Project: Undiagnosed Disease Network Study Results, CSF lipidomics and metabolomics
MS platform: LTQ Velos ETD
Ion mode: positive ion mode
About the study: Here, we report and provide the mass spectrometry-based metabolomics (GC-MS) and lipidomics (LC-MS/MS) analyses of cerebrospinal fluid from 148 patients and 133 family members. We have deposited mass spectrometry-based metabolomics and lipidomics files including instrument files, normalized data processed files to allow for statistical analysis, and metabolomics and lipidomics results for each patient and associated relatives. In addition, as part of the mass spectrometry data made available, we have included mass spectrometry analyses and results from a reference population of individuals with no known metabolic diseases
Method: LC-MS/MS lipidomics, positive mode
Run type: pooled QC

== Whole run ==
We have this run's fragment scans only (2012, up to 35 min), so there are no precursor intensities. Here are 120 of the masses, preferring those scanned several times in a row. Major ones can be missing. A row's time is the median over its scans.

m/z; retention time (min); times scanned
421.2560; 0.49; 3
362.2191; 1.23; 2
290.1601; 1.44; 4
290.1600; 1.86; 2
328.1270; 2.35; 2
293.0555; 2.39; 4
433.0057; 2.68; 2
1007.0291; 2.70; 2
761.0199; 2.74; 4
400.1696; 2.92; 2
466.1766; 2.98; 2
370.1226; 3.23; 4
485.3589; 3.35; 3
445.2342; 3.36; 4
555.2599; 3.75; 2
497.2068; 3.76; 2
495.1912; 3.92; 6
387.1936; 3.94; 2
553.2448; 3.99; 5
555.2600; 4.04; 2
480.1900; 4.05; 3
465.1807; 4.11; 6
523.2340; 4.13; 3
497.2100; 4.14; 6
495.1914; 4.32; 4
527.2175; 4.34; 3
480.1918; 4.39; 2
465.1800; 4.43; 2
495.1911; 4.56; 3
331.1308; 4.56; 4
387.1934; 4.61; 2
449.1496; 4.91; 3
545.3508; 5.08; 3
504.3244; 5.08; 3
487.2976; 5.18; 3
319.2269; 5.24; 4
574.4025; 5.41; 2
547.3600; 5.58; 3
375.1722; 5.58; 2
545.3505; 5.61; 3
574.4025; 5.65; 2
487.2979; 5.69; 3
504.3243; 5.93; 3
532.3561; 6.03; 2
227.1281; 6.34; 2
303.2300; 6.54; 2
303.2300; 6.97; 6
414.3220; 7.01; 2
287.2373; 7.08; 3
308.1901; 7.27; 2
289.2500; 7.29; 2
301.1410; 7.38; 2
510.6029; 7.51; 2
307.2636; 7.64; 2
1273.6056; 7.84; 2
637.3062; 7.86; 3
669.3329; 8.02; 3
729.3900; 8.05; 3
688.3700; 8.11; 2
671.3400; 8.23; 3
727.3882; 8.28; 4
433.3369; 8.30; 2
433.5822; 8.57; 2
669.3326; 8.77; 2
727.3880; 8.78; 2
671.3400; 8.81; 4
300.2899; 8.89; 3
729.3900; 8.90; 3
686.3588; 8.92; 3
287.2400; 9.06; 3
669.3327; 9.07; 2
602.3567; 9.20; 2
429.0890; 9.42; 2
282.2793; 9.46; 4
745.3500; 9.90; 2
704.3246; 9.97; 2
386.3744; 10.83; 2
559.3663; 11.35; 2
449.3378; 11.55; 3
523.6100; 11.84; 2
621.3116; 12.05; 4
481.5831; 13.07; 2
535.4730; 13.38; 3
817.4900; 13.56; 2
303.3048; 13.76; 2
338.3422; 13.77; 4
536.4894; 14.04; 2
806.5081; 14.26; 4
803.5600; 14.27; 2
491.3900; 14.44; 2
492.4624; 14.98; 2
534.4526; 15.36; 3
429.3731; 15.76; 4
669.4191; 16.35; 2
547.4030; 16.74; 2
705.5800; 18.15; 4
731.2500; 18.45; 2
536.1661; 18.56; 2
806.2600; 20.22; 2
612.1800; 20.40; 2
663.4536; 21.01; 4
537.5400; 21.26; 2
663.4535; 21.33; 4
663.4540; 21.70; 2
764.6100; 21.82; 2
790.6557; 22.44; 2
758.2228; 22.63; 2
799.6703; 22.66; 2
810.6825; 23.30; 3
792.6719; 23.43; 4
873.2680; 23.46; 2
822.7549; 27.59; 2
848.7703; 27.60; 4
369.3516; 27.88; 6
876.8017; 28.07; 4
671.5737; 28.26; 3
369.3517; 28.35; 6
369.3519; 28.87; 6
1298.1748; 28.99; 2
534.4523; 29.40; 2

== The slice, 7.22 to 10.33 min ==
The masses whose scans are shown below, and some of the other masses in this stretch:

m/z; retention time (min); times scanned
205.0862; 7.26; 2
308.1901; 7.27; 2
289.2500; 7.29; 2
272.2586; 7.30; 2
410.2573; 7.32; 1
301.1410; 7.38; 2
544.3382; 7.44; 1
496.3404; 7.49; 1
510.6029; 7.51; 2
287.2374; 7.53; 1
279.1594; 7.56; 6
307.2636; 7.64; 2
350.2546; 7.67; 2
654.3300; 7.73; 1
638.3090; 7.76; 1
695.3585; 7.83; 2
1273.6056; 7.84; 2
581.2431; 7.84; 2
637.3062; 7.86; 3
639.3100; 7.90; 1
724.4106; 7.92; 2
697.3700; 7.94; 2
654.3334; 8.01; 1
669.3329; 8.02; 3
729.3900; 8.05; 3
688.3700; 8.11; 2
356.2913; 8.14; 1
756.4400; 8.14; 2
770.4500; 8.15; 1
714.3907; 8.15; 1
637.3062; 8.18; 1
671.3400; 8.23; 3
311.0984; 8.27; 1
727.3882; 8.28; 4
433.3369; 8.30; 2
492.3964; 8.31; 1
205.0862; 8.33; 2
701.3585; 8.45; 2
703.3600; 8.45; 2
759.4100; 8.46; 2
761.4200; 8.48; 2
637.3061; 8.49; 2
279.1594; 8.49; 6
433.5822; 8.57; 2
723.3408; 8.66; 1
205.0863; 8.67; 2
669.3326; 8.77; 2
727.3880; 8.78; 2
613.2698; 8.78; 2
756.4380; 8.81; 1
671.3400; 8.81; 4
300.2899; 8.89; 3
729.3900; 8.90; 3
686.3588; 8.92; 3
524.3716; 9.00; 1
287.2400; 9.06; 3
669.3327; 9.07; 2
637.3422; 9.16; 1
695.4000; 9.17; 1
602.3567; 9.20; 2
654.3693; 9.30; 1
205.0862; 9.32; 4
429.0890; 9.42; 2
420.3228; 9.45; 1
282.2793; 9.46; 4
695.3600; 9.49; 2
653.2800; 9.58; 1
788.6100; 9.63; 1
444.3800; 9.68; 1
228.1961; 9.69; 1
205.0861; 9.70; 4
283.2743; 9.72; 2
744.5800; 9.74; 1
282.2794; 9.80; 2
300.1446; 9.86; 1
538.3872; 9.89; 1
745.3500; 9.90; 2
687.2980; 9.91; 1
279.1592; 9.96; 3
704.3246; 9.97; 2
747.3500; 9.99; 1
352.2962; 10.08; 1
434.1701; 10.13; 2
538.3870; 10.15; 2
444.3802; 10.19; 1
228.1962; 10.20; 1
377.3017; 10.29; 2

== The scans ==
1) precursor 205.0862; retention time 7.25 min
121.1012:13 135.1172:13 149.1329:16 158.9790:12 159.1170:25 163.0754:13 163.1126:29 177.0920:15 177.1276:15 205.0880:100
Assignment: Tentative composition C12H13O3+. A better scan would help confirm this.

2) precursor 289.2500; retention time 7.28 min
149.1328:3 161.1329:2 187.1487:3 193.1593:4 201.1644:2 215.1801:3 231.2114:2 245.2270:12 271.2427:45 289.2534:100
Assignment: Tentative composition C20H33O+. (p = 0.80).
Fragment ions: 149.1328 C11H17+; 161.1329 C12H17+; 187.1487 C14H19+; 193.1593 C13H21O+ (loss of C7H12); 201.1644 C15H21+ (loss of C5H12O); 215.1801 C16H23+ (loss of C4H10O); 231.2114 C17H27+ (loss of C3H6O); 245.2270 C18H29+ (loss of C2H4O); 271.2427 C20H31+ (loss of H2O); 289.2534 C20H33O+ (precursor)

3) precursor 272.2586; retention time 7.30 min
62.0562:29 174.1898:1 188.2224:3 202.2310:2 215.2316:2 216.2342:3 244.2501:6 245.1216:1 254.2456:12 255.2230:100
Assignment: Tentative composition C16H34NO2+. Much of the strong signal is not assigned to this ion.

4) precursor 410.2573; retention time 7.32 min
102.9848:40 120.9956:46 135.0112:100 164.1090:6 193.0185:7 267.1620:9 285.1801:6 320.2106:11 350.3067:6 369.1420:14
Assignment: Ranked ion formulas (unconfirmed): C19H40NO6S+ 0.24. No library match.

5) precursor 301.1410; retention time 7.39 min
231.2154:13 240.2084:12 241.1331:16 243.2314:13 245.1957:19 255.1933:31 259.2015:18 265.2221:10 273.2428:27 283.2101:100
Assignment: Ion formula C16H22NaO4+; adduct and structure open. This ion alone may not settle the call.

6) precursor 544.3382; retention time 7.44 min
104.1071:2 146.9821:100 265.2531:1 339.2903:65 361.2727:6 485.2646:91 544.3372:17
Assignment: C26H52NNaO7P+; most likely C26H52NO7P as [M+Na]+. No structure assigned. (p = 0.99).
Fragment ions: 146.9821 C2H5NaO4P+; 339.2903 C21H39O3+; 361.2727 C21H38NaO3+; 485.2646 C23H43NaO7P+ (loss of C3H9N); 544.3372 C26H52NNaO7P+ (precursor)

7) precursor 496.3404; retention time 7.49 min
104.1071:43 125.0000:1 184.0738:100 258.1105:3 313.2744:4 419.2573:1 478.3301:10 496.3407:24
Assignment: [M+H]+ of LPC 16:0, C24H50NO7P (rule-based lipid annotation).
Fragment ions: 104.1071 C5H14NO+; 184.0738 C5H15NO4P+; 478.3301 C24H49NO6P+ (loss of H2O); 496.3407 C24H51NO7P+ (precursor)

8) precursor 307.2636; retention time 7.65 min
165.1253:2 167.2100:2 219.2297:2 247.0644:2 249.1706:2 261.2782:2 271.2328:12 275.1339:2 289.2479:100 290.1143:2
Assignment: Tentative composition C20H35O2+. Much of the strong signal is not assigned to this ion.

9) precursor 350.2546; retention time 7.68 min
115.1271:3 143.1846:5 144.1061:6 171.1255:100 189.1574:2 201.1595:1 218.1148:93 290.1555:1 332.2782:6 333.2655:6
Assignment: Ranked ion formulas (unconfirmed): C17H36NO6+ 0.38. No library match.

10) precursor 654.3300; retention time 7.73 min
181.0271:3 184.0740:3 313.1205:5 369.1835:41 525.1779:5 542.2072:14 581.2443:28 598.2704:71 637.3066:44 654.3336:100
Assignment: Ranked ion formulas (unconfirmed): C40H45N3NaO4+ 0.34. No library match.

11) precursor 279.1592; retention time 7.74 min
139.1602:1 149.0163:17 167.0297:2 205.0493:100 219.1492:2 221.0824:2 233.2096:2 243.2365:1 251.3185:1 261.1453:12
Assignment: Ion formula C16H23O4+; adduct and structure open. A better scan would help confirm this. Much of the strong signal is not assigned to this ion.

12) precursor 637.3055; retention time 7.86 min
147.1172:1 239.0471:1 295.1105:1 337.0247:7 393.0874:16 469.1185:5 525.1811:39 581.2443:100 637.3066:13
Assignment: Tentative composition C33H51O8P2+. This ion alone may not settle the call. (p = 0.72).
Fragment ions: 337.0247 C11H15O8P2+; 393.0874 C15H23O8P2+; 469.1185 C21H27O8P2+; 525.1811 C25H35O8P2+; 581.2443 C29H43O8P2+ (loss of C4H8); 637.3066 C33H51O8P2+ (precursor)

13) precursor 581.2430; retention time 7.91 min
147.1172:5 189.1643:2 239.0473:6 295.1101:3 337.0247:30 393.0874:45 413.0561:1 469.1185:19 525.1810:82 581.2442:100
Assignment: Losses from the precursor: C4H8 to 525.1810. Low-mass fragments fit 147.1172 C11H15+. Ranked ion formulas (unconfirmed): C29H43O8P2+ 0.29. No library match.

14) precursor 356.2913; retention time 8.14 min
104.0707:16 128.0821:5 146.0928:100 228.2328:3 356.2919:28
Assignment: C19H38N3O3+; most likely C19H37N3O3 as [M+H]+. No structure assigned. (p = 0.98).
Fragment ions: 104.0707 C4H10NO2+; 128.0821 C5H10N3O+; 146.0928 C5H12N3O2+; 356.2919 C19H38N3O3+ (precursor)
Chance of each structure for C19H37N3O3 [M+H]+: 0.15 CCCCCCCCCCCCCC(=O)NC(=N)N(C)CC(=O)OC (in silico); 0.85 something else

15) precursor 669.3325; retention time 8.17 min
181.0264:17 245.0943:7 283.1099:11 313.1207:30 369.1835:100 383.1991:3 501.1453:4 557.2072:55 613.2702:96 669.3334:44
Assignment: Losses from the precursor: C4H8 to 613.2702. Ranked ion formulas (unconfirmed): C34H55O9P2+ 0.22. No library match.

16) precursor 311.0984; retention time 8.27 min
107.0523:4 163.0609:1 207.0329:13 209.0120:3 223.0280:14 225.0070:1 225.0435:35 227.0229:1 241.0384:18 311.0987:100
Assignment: Likely siloxane background ion. (p = 0.95)

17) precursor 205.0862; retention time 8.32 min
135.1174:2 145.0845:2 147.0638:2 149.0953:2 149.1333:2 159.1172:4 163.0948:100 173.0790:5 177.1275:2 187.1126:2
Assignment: Tentative composition C12H13O3+. A better scan would help confirm this. Much of the strong signal is not assigned to this ion.

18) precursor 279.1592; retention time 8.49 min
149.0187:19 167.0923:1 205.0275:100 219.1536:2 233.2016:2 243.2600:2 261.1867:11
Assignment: Ion formula C16H23O4+; adduct and structure open. A better scan would help confirm this. Much of the strong signal is not assigned to this ion.

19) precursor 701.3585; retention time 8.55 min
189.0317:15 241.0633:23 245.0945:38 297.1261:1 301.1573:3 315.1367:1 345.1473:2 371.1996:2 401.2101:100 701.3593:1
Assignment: Tentative composition C35H59O10P2+. (p = 0.75).
Fragment ions: 189.0317 C7H10O4P+; 241.0633 C11H14O4P+; 245.0945 C11H18O4P+; 401.2101 C20H34O6P+; 701.3593 C35H59O10P2+ (precursor)

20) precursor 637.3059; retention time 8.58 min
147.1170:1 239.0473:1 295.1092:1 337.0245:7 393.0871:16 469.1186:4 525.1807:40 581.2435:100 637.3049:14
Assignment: Losses from the precursor: C4H8 to 581.2435. Ranked ion formulas (unconfirmed): C27H50NaO15+ 0.35. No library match.

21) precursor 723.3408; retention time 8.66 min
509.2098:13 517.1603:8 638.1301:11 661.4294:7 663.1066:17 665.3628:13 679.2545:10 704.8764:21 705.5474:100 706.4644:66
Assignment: Tentative composition C35H58NaO10P2+. This ion alone may not settle the call.

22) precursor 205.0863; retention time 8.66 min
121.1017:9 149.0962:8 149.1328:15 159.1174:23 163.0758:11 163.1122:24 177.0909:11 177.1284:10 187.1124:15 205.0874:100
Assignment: Tentative composition C12H13O3+. A better scan would help confirm this.

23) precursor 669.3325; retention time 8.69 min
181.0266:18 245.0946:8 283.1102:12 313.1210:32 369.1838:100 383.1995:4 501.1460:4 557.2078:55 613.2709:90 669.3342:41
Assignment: Losses from the precursor: C4H8 to 613.2709. Ranked ion formulas (unconfirmed): C34H55O9P2+ 0.17. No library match.

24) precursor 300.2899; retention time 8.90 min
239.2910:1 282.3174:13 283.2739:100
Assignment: Ion formula C18H38NO2+; adduct and structure open. Much of the strong signal is not assigned to this ion.

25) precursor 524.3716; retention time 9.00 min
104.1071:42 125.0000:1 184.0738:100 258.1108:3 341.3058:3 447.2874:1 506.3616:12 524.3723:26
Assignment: Level 3: LPC 18:0 | C26H54NO7P | [M+H]+.
Fragment ions: 104.1071 C5H14NO+; 184.0738 C5H15NO4P+; 506.3616 C26H53NO6P+ (loss of H2O); 524.3723 C26H55NO7P+ (precursor)

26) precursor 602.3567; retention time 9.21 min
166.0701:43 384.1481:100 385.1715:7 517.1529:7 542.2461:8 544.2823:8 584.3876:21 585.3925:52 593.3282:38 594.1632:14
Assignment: Ion formula C34H49N3NaO5+; adduct and structure open. A better scan would help confirm this.

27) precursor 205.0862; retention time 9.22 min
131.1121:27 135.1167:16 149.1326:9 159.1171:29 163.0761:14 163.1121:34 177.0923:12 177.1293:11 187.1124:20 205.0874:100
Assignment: Tentative composition C12H13O3+. A better scan would help confirm this.

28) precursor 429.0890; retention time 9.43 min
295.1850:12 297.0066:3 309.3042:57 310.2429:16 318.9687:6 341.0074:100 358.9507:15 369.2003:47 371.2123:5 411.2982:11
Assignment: Likely siloxane background ion. A better scan would help confirm this. (p = 0.93)

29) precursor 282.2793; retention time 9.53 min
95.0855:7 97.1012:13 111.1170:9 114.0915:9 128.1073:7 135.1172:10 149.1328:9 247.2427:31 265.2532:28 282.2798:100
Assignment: A weak lead: FA 18:1 amide, C18H35NO, [M+H]+. (p = 0.61).
Fragment ions: 95.0855 C7H11+; 97.1012 C7H13+; 111.1170 C8H15+; 114.0915 C6H12NO+; 128.1073 C7H14NO+; 135.1172 C10H15+; 149.1328 C11H17+; 247.2427 C18H31+ (loss of H2O + NH3); 265.2532 C18H33O+ (loss of NH3); 282.2798 C18H36NO+ (precursor)

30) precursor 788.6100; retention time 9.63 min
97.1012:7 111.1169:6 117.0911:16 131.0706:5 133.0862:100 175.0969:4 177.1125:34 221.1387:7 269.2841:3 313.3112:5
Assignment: [M+NH4]+ of C40H82O13; a weak lead is CCCCCCCCCCCCCCCCOCCOCCOCCOCCOCCOCCOCCOCCOCCOCCOCCOCCO or something close to it. (p = 0.58).
Fragment ions: 97.1012 C7H13+; 111.1169 C8H15+; 117.0911 C6H13O2+; 131.0706 C6H11O3+; 133.0862 C6H13O3+; 177.1125 C8H17O4+; 221.1387 C10H21O5+; 313.3112 C20H41O2+

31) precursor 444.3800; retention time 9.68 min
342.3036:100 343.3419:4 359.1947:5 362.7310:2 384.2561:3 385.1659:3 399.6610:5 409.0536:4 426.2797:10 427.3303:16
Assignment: Tentative composition C24H50N3O4+. A better scan would help confirm this. (p = 0.69).
Fragment ions: 342.3036 C23H38N2+•

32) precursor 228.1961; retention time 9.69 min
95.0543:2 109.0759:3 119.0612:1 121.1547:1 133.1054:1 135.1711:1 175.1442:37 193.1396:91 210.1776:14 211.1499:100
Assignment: Tentative composition C13H26NO2+. A better scan would help confirm this. Much of the strong signal is not assigned to this ion.

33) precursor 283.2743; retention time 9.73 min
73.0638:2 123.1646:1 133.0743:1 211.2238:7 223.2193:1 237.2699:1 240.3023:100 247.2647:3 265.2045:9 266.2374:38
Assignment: Tentative composition C17H35N2O+. A better scan would help confirm this. Much of the strong signal is not assigned to this ion.

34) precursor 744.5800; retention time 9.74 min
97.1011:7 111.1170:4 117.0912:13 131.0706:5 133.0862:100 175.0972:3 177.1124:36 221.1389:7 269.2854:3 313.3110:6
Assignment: [M+NH4]+ of C38H78O12; a weak lead is CCCCCCCCCCCCCCCCOCCOCCOCCOCCOCCOCCOCCOCCOCCOCCOCCO or something close to it. (p = 0.62).
Fragment ions: 97.1011 C7H13+; 111.1170 C8H15+; 117.0912 C6H13O2+; 131.0706 C6H11O3+; 133.0862 C6H13O3+; 177.1124 C8H17O4+; 221.1389 C10H21O5+; 313.3110 C20H41O2+

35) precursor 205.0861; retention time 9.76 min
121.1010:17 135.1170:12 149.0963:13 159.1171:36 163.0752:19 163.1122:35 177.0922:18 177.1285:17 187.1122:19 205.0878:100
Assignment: Tentative composition C12H13O3+. A better scan would help confirm this.

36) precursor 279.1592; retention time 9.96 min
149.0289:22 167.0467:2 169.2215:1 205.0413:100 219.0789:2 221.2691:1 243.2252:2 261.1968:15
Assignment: Ion formula C16H23O4+; adduct and structure open. A better scan would help confirm this. Much of the strong signal is not assigned to this ion.

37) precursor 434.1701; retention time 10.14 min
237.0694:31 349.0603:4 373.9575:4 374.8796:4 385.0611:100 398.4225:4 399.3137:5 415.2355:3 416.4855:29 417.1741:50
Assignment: Tentative composition C22H26F2N3O2S+. A better scan would help confirm this. Much of the strong signal is not assigned to this ion.

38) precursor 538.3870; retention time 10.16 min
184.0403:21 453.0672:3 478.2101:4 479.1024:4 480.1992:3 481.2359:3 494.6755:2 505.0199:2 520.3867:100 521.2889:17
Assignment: Tentative composition C27H57NO7P+. Much of the strong signal is not assigned to this ion.

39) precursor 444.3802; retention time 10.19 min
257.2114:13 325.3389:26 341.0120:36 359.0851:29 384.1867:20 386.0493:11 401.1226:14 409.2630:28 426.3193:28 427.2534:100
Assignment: Likely siloxane background ion. A better scan would help confirm this. (p = 0.93)

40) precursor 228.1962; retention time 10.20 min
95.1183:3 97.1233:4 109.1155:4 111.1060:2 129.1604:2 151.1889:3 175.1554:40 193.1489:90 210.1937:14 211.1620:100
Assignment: Tentative composition C13H26NO2+. A better scan would help confirm this. Much of the strong signal is not assigned to this ion.

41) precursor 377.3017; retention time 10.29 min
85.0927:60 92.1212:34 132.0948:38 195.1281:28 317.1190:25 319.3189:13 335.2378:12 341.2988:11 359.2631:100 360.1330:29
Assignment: No confident formula. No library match.

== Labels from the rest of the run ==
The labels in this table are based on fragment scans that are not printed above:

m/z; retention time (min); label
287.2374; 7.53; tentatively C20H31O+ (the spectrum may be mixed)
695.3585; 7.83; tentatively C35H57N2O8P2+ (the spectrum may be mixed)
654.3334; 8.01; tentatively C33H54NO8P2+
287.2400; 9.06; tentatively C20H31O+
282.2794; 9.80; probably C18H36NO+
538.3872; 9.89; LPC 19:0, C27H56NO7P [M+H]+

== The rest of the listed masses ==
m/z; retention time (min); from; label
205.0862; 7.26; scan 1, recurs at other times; tentatively C12H13O3+ (perhaps background, or a peak's tail)
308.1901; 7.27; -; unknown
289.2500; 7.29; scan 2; tentatively C20H33O+
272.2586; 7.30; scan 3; tentatively C16H34NO2+ (the spectrum may be mixed)
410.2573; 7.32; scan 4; unknown
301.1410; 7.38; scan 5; probably C16H22NaO4+
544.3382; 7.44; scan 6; probably C26H52NO7P [M+Na]+
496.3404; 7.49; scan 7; LPC 16:0, C24H50NO7P [M+H]+
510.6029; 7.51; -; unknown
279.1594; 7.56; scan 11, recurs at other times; probably C16H23O4+ (the spectrum may be mixed) (perhaps background, or a peak's tail)
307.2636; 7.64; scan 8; tentatively C20H35O2+ (the spectrum may be mixed)
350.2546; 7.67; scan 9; unknown
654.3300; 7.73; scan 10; unknown
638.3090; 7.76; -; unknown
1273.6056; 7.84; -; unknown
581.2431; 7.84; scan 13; unknown
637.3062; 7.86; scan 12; tentatively C33H51O8P2+
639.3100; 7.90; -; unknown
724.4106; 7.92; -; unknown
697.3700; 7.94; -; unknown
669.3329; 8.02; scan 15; unknown
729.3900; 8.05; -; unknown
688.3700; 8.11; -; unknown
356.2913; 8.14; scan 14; probably C19H37N3O3 [M+H]+
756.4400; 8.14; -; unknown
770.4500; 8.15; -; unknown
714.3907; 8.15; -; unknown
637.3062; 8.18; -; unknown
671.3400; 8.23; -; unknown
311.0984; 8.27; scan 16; probably a siloxane background ion
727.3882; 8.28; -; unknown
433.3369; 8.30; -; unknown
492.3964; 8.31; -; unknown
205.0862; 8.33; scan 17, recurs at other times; tentatively C12H13O3+ (the spectrum may be mixed) (perhaps background, or a peak's tail)
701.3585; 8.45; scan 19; tentatively C35H59O10P2+
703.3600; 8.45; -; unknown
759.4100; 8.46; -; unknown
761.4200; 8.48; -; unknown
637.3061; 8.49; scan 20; unknown
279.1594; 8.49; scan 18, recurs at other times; probably C16H23O4+ (the spectrum may be mixed) (perhaps background, or a peak's tail)
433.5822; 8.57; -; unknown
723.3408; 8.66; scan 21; tentatively C35H58NaO10P2+
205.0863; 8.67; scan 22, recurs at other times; tentatively C12H13O3+ (perhaps background, or a peak's tail)
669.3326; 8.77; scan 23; unknown
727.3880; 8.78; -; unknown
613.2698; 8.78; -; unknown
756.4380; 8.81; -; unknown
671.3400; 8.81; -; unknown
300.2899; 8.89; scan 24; probably C18H38NO2+ (the spectrum may be mixed)
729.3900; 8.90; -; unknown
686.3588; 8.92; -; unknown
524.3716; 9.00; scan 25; LPC 18:0, C26H54NO7P [M+H]+
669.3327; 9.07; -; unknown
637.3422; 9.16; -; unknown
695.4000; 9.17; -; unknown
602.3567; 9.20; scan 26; probably C34H49N3NaO5+
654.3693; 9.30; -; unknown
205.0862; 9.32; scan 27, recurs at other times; tentatively C12H13O3+ (perhaps background, or a peak's tail)
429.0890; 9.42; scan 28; probably a siloxane background ion
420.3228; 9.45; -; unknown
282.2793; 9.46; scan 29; tentatively FA 18:1 amide, C18H35NO [M+H]+, usually a lab contaminant
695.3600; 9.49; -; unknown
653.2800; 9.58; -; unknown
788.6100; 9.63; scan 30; tentatively CCCCCCCCCCCCCCCCOCCOCCOCCOCCOCCOCCOCCOCCOCCOCCOCCOCCO or an isomer, C40H82O13 [M+NH4]+, usually a lab contaminant
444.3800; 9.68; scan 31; tentatively C24H50N3O4+
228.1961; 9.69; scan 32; tentatively C13H26NO2+ (the spectrum may be mixed)
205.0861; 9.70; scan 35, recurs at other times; tentatively C12H13O3+ (perhaps background, or a peak's tail)
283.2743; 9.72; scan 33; tentatively C17H35N2O+ (the spectrum may be mixed)
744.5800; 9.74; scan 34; tentatively CCCCCCCCCCCCCCCCOCCOCCOCCOCCOCCOCCOCCOCCOCCOCCOCCO or an isomer, C38H78O12 [M+NH4]+, usually a lab contaminant
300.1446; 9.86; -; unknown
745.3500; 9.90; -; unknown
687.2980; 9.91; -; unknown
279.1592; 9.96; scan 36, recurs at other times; probably C16H23O4+ (the spectrum may be mixed) (perhaps background, or a peak's tail)
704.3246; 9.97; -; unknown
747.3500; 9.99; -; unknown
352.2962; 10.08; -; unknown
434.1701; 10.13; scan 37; tentatively C22H26F2N3O2S+ (the spectrum may be mixed)
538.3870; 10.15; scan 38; tentatively C27H57NO7P+ (the spectrum may be mixed)
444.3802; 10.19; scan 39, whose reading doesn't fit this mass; unknown
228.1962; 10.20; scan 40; tentatively C13H26NO2+ (the spectrum may be mixed)
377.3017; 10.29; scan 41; unknown